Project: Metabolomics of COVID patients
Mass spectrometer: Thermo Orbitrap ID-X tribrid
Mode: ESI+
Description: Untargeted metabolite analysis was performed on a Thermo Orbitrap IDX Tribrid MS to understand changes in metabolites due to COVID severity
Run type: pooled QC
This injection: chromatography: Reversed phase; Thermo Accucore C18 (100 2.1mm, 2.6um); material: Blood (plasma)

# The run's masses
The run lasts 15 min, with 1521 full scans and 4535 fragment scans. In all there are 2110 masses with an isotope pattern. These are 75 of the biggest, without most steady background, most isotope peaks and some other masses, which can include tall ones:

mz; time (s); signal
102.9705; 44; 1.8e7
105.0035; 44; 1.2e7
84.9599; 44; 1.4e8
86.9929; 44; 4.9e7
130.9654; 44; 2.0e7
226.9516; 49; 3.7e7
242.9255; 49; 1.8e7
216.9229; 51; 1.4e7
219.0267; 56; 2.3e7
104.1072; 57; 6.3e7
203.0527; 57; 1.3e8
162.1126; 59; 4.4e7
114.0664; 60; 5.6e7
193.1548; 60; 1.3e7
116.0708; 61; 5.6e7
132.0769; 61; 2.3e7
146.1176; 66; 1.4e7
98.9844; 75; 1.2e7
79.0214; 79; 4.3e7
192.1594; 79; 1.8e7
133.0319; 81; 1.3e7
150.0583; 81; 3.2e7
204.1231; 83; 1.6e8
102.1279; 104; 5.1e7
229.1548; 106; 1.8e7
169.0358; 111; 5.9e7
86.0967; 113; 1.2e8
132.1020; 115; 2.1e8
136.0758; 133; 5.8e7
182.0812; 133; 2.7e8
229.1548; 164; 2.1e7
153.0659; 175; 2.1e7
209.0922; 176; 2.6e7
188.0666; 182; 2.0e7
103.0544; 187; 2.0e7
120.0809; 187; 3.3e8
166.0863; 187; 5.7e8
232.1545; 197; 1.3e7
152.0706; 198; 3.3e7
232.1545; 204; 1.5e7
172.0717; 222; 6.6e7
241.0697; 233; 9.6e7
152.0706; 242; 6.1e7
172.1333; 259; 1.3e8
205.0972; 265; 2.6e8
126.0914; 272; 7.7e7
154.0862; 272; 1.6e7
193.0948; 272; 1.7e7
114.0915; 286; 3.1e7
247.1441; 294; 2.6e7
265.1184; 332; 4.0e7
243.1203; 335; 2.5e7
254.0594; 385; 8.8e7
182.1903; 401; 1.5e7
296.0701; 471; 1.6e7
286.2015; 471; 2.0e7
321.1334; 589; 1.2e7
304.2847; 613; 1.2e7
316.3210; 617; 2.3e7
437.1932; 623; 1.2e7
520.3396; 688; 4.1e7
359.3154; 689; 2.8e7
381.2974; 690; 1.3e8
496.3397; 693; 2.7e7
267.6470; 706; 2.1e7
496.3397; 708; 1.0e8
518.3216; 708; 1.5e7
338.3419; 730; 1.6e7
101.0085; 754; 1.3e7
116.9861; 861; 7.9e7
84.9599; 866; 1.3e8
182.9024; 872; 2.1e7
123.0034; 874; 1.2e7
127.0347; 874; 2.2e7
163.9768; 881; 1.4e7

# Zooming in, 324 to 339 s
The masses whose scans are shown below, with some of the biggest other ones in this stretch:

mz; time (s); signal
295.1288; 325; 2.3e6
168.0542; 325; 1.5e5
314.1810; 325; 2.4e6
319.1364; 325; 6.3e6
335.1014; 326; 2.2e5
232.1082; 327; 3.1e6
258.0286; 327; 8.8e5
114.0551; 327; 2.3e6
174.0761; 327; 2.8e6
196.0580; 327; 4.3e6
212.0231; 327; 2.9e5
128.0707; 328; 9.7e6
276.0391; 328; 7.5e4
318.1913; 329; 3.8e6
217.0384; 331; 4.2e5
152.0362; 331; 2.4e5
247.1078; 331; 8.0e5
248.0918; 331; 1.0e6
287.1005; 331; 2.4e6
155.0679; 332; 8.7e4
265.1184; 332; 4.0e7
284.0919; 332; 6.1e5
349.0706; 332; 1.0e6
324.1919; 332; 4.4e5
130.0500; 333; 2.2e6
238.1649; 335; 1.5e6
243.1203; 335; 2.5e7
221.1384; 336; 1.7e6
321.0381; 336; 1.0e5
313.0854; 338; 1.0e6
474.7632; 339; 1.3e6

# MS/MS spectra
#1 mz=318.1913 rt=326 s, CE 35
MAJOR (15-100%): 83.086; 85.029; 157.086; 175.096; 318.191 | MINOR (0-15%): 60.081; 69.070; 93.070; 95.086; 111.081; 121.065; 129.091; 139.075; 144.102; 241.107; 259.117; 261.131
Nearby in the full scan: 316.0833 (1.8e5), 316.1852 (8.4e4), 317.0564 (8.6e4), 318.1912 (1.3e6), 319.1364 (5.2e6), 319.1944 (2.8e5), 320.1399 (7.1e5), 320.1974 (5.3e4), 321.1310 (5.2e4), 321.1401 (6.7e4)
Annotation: A weak lead: CAR 8:1;O2, C15H27NO6, [M+H]+.
Peak assignments:
m/z 60.081 C3H10N+
m/z 83.086 C6H11+
m/z 85.029 C4H5O2+
m/z 111.081 C7H11O+
m/z 139.075 C8H11O2+ (C7H17NO4 lost)
m/z 144.102 C7H14NO2+ (C8H14O4 lost)
m/z 157.086 C8H13O3+ (C7H15NO3 lost)
m/z 175.096 C8H15O4+ (C7H13NO2 lost)
m/z 259.117 C12H19O6+ (C3H9N lost)
m/z 318.191 C15H28NO6+ (precursor)

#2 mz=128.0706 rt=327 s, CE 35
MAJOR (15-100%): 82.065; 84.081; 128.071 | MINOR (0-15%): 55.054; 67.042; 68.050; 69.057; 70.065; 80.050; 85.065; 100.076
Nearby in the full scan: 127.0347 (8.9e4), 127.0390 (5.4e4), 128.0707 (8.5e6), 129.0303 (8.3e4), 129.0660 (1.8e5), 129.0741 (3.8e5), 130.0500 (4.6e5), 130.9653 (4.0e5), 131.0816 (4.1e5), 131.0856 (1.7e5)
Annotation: The ion is C6H10NO2+.
Peak assignments:
m/z 55.054 C4H7+ (C2H3NO2 lost)
m/z 70.065 C4H8N+ (C2H2O2 lost)
m/z 82.065 C5H8N+ (CH2O2 lost)
m/z 84.081 C5H10N+ (CO2 lost)
m/z 100.076 C5H10NO+ (CO lost)
m/z 128.071 C6H10NO2+ (precursor)

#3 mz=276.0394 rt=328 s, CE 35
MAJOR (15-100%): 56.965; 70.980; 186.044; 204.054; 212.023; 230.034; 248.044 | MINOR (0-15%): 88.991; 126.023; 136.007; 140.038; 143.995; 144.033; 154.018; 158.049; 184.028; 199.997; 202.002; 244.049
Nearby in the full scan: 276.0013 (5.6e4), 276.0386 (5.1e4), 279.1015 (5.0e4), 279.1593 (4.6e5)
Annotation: Precursor loses CH2O2 to 230.034. The spectrum may be mixed.

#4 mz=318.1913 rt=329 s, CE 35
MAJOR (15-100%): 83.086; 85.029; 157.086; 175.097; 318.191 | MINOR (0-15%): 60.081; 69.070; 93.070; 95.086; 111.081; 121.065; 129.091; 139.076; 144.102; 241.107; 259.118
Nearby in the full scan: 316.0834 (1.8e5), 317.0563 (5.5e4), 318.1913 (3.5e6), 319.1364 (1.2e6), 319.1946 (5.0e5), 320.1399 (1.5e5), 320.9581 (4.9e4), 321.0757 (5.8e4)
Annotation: A weak lead: CAR 8:1;O2, C15H27NO6, [M+H]+.
Peak assignments:
m/z 60.081 C3H10N+
m/z 83.086 C6H11+
m/z 85.029 C4H5O2+
m/z 93.070 C7H9+
m/z 111.081 C7H11O+
m/z 139.076 C8H11O2+ (C7H17NO4 lost)
m/z 144.102 C7H14NO2+ (C8H14O4 lost)
m/z 157.086 C8H13O3+ (C7H15NO3 lost)
m/z 175.097 C8H15O4+ (C7H13NO2 lost)
m/z 259.118 C12H19O6+ (C3H9N lost)
m/z 318.191 C15H28NO6+ (precursor)

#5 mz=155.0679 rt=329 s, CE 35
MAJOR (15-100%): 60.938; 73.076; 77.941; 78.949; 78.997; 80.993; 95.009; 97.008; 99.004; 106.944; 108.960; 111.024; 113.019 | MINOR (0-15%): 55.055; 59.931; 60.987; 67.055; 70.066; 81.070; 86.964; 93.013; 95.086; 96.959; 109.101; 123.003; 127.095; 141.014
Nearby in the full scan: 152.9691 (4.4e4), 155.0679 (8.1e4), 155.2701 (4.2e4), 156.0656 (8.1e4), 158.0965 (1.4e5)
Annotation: Ion formula probably C6H12NaO3+. The call may need more than this one scan. Much of the strong signal is not assigned to this ion.

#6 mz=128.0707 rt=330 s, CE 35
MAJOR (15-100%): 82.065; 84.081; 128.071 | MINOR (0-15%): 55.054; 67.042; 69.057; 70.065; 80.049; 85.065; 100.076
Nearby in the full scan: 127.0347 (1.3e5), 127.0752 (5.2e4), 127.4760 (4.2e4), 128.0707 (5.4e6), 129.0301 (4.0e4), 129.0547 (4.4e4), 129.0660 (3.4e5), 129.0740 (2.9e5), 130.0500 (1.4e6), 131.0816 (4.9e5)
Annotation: The ion is C6H10NO2+.
Peak assignments:
m/z 55.054 C4H7+ (C2H3NO2 lost)
m/z 70.065 C4H8N+ (C2H2O2 lost)
m/z 82.065 C5H8N+ (CH2O2 lost)
m/z 84.081 C5H10N+ (CO2 lost)
m/z 100.076 C5H10NO+ (CO lost)
m/z 128.071 C6H10NO2+ (precursor)

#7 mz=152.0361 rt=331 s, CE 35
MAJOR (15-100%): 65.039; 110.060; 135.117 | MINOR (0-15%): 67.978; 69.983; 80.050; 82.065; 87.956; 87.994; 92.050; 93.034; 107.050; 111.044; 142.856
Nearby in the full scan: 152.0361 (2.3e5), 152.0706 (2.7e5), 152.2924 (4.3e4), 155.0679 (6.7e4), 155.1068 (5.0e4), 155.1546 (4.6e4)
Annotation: Small ions: 93.034 C6H5O+, 92.050 C6H6N+, 65.039 C5H5+. The spectrum may be mixed.

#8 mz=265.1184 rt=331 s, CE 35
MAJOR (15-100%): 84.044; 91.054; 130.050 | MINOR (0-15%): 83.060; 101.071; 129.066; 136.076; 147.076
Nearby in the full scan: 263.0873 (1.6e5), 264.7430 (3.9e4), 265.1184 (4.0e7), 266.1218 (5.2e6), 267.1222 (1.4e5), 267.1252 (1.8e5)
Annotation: C13H16N2O4, seen as [M+H]+. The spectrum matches Phenylacetylglutamine, NC(=O)CCC(NC(=O)Cc1ccccc1)C(=O)O (MSI level 2). (Organic acids and derivatives > Carboxylic acids and derivatives).
Peak assignments:
m/z 83.060 C4H7N2+ (C9H10O4 lost)
m/z 84.044 C4H6NO+ (C9H11NO3 lost)
m/z 91.054 C7H7+ benzyl/tropylium
m/z 101.071 C4H9N2O+ (C9H8O3 lost)
m/z 129.066 C5H9N2O2+ (C8H8O2 lost)
m/z 130.050 C5H8NO3+ from *C(CCC(N)=O)C(=O)O
m/z 136.076 C8H10NO+ from *NC(=O)Cc1ccccc1
m/z 147.076 C5H11N2O3+ from *NC(CCC(N)=O)C(=O)O

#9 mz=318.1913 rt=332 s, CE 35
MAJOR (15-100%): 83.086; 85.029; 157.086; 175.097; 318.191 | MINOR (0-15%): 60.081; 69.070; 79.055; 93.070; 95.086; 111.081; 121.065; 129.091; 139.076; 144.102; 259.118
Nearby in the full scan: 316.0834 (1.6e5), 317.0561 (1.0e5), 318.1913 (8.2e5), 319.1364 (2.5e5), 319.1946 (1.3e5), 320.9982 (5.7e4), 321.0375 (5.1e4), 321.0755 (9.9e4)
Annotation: A weak lead: CAR 8:1;O2, C15H27NO6, [M+H]+.
Peak assignments:
m/z 60.081 C3H10N+
m/z 83.086 C6H11+
m/z 85.029 C4H5O2+
m/z 111.081 C7H11O+
m/z 139.076 C8H11O2+ (C7H17NO4 lost)
m/z 144.102 C7H14NO2+ (C8H14O4 lost)
m/z 157.086 C8H13O3+ (C7H15NO3 lost)
m/z 175.097 C8H15O4+ (C7H13NO2 lost)
m/z 259.118 C12H19O6+ (C3H9N lost)
m/z 318.191 C15H28NO6+ (precursor)

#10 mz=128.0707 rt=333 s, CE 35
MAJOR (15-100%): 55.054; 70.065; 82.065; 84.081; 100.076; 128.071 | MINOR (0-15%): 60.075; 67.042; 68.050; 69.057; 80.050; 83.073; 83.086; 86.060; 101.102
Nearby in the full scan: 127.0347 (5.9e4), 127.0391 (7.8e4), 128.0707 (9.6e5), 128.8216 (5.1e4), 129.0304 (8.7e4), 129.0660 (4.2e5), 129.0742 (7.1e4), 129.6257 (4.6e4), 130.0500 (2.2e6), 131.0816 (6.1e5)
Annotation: The ion is C6H10NO2+.
Peak assignments:
m/z 55.054 C4H7+ (C2H3NO2 lost)
m/z 70.065 C4H8N+ (C2H2O2 lost)
m/z 82.065 C5H8N+ (CH2O2 lost)
m/z 84.081 C5H10N+ (CO2 lost)
m/z 86.060 C4H8NO+ (C2H2O lost)
m/z 100.076 C5H10NO+ (CO lost)
m/z 128.071 C6H10NO2+ (precursor)

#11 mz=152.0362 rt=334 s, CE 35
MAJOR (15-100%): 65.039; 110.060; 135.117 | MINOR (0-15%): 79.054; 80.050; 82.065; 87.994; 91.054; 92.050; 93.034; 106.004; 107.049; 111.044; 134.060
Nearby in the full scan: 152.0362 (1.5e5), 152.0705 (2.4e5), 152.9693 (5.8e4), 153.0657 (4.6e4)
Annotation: Small ions: 93.034 C6H5O+, 92.050 C6H6N+, 65.039 C5H5+. The spectrum may be mixed.

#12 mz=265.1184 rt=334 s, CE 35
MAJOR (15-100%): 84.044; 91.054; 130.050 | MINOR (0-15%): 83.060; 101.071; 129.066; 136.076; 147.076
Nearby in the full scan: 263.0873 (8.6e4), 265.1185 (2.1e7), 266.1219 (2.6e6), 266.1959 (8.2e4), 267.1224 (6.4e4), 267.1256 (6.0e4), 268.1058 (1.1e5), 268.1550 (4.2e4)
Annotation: C13H16N2O4, seen as [M+H]+. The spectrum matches Phenylacetylglutamine, NC(=O)CCC(NC(=O)Cc1ccccc1)C(=O)O (MSI level 2). Belongs to Carboxylic acids and derivatives.
Peak assignments:
m/z 83.060 C4H7N2+ (C9H10O4 lost)
m/z 84.044 C4H6NO+ (C9H11NO3 lost)
m/z 91.054 C7H7+ benzyl/tropylium
m/z 101.071 C4H9N2O+ (C9H8O3 lost)
m/z 129.066 C5H9N2O2+ (C8H8O2 lost)
m/z 130.050 C5H8NO3+ from *C(CCC(N)=O)C(=O)O
m/z 136.076 C8H10NO+ from *NC(=O)Cc1ccccc1
m/z 147.076 C5H11N2O3+ from *NC(CCC(N)=O)C(=O)O

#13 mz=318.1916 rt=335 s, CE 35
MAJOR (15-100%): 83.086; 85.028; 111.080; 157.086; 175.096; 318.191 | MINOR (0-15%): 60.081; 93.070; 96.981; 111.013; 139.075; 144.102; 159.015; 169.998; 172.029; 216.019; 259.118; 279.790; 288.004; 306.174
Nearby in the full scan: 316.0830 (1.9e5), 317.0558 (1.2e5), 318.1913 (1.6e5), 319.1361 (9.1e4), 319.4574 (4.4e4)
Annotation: [M+H]+ of CAR 8:1;O2, C15H27NO6 (rule-based lipid annotation).
Peak assignments:
m/z 60.081 C3H10N+
m/z 83.086 C6H11+
m/z 85.028 C4H5O2+
m/z 93.070 C7H9+
m/z 111.080 C7H11O+
m/z 139.075 C8H11O2+ (C7H17NO4 lost)
m/z 144.102 C7H14NO2+ (C8H14O4 lost)
m/z 157.086 C8H13O3+ (C7H15NO3 lost)
m/z 175.096 C8H15O4+ (C7H13NO2 lost)
m/z 259.118 C12H19O6+ (C3H9N lost)
m/z 318.191 C15H28NO6+ (precursor)

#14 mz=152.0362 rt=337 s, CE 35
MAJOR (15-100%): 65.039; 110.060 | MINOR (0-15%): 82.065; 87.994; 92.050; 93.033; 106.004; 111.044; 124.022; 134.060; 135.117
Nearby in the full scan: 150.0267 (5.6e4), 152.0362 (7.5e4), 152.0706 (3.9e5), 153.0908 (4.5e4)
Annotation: Small ions: 92.050 C6H6N+, 65.039 C5H5+. The spectrum may be mixed.

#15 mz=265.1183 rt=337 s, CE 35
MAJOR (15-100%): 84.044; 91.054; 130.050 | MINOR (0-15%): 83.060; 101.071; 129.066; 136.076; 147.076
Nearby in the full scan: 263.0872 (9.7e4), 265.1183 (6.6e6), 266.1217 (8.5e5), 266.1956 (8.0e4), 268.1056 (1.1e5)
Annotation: Putatively Phenylacetylglutamine (C13H16N2O4, [M+H]+): NC(=O)CCC(NC(=O)Cc1ccccc1)C(=O)O. Belongs to Organic acids and derivatives > Carboxylic acids and derivatives.
Peak assignments:
m/z 83.060 C4H7N2+ (C9H10O4 lost)
m/z 84.044 C4H6NO+ (C9H11NO3 lost)
m/z 91.054 C7H7+ benzyl/tropylium
m/z 101.071 C4H9N2O+ (C9H8O3 lost)
m/z 129.066 C5H9N2O2+ (C8H8O2 lost)
m/z 130.050 C5H8NO3+ from *C(CCC(N)=O)C(=O)O
m/z 136.076 C8H10NO+ from *NC(=O)Cc1ccccc1
m/z 147.076 C5H11N2O3+ from *NC(CCC(N)=O)C(=O)O

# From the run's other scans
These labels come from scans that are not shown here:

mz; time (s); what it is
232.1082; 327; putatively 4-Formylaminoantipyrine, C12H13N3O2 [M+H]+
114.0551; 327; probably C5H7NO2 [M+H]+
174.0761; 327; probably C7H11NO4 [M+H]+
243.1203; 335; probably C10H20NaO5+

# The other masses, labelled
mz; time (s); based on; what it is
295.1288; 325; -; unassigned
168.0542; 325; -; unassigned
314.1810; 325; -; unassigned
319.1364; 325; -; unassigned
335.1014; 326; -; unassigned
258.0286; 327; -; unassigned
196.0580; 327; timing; probably [M+Na]+ of the molecule that gives 174.0761 (C7H11NO4)
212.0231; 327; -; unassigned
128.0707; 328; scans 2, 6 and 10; C6H10NO2+
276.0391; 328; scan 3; unassigned
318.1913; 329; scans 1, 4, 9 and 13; CAR 8:1;O2, C15H27NO6 [M+H]+
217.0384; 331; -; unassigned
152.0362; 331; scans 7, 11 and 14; unassigned
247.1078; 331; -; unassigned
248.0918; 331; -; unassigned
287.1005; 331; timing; probably [M+Na]+ of the molecule that gives 265.1184 (putatively Phenylacetylglutamine)
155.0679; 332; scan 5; tentatively C6H12NaO3+ (the spectrum may be mixed)
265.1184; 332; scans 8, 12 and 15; putatively Phenylacetylglutamine, C13H16N2O4 [M+H]+
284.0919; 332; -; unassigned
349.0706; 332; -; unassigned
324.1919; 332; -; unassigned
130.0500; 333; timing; probably an in-source fragment of the molecule that gives 265.1184 (putatively Phenylacetylglutamine)
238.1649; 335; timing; probably [M+NH4]+ of the molecule that gives 243.1203 (C10H20O5)
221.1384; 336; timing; probably [M+H]+ of the molecule that gives 243.1203 (C10H20O5)
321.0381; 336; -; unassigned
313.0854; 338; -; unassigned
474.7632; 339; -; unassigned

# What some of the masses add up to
- At 327 s, 2 masses probably come from one molecule, C7H11NO4: 174.0761 [M+H]+ and 196.0580 [M+Na]+.
- At 332 s, 3 masses probably come from one molecule, putatively Phenylacetylglutamine (C13H16N2O4): 265.1184 [M+H]+, 287.1005 [M+Na]+ and 130.0500 fragment.
- At 335 s, 3 masses probably come from one molecule, C10H20O5: 243.1203 [M+Na]+, 221.1384 [M+H]+ and 238.1649 [M+NH4]+.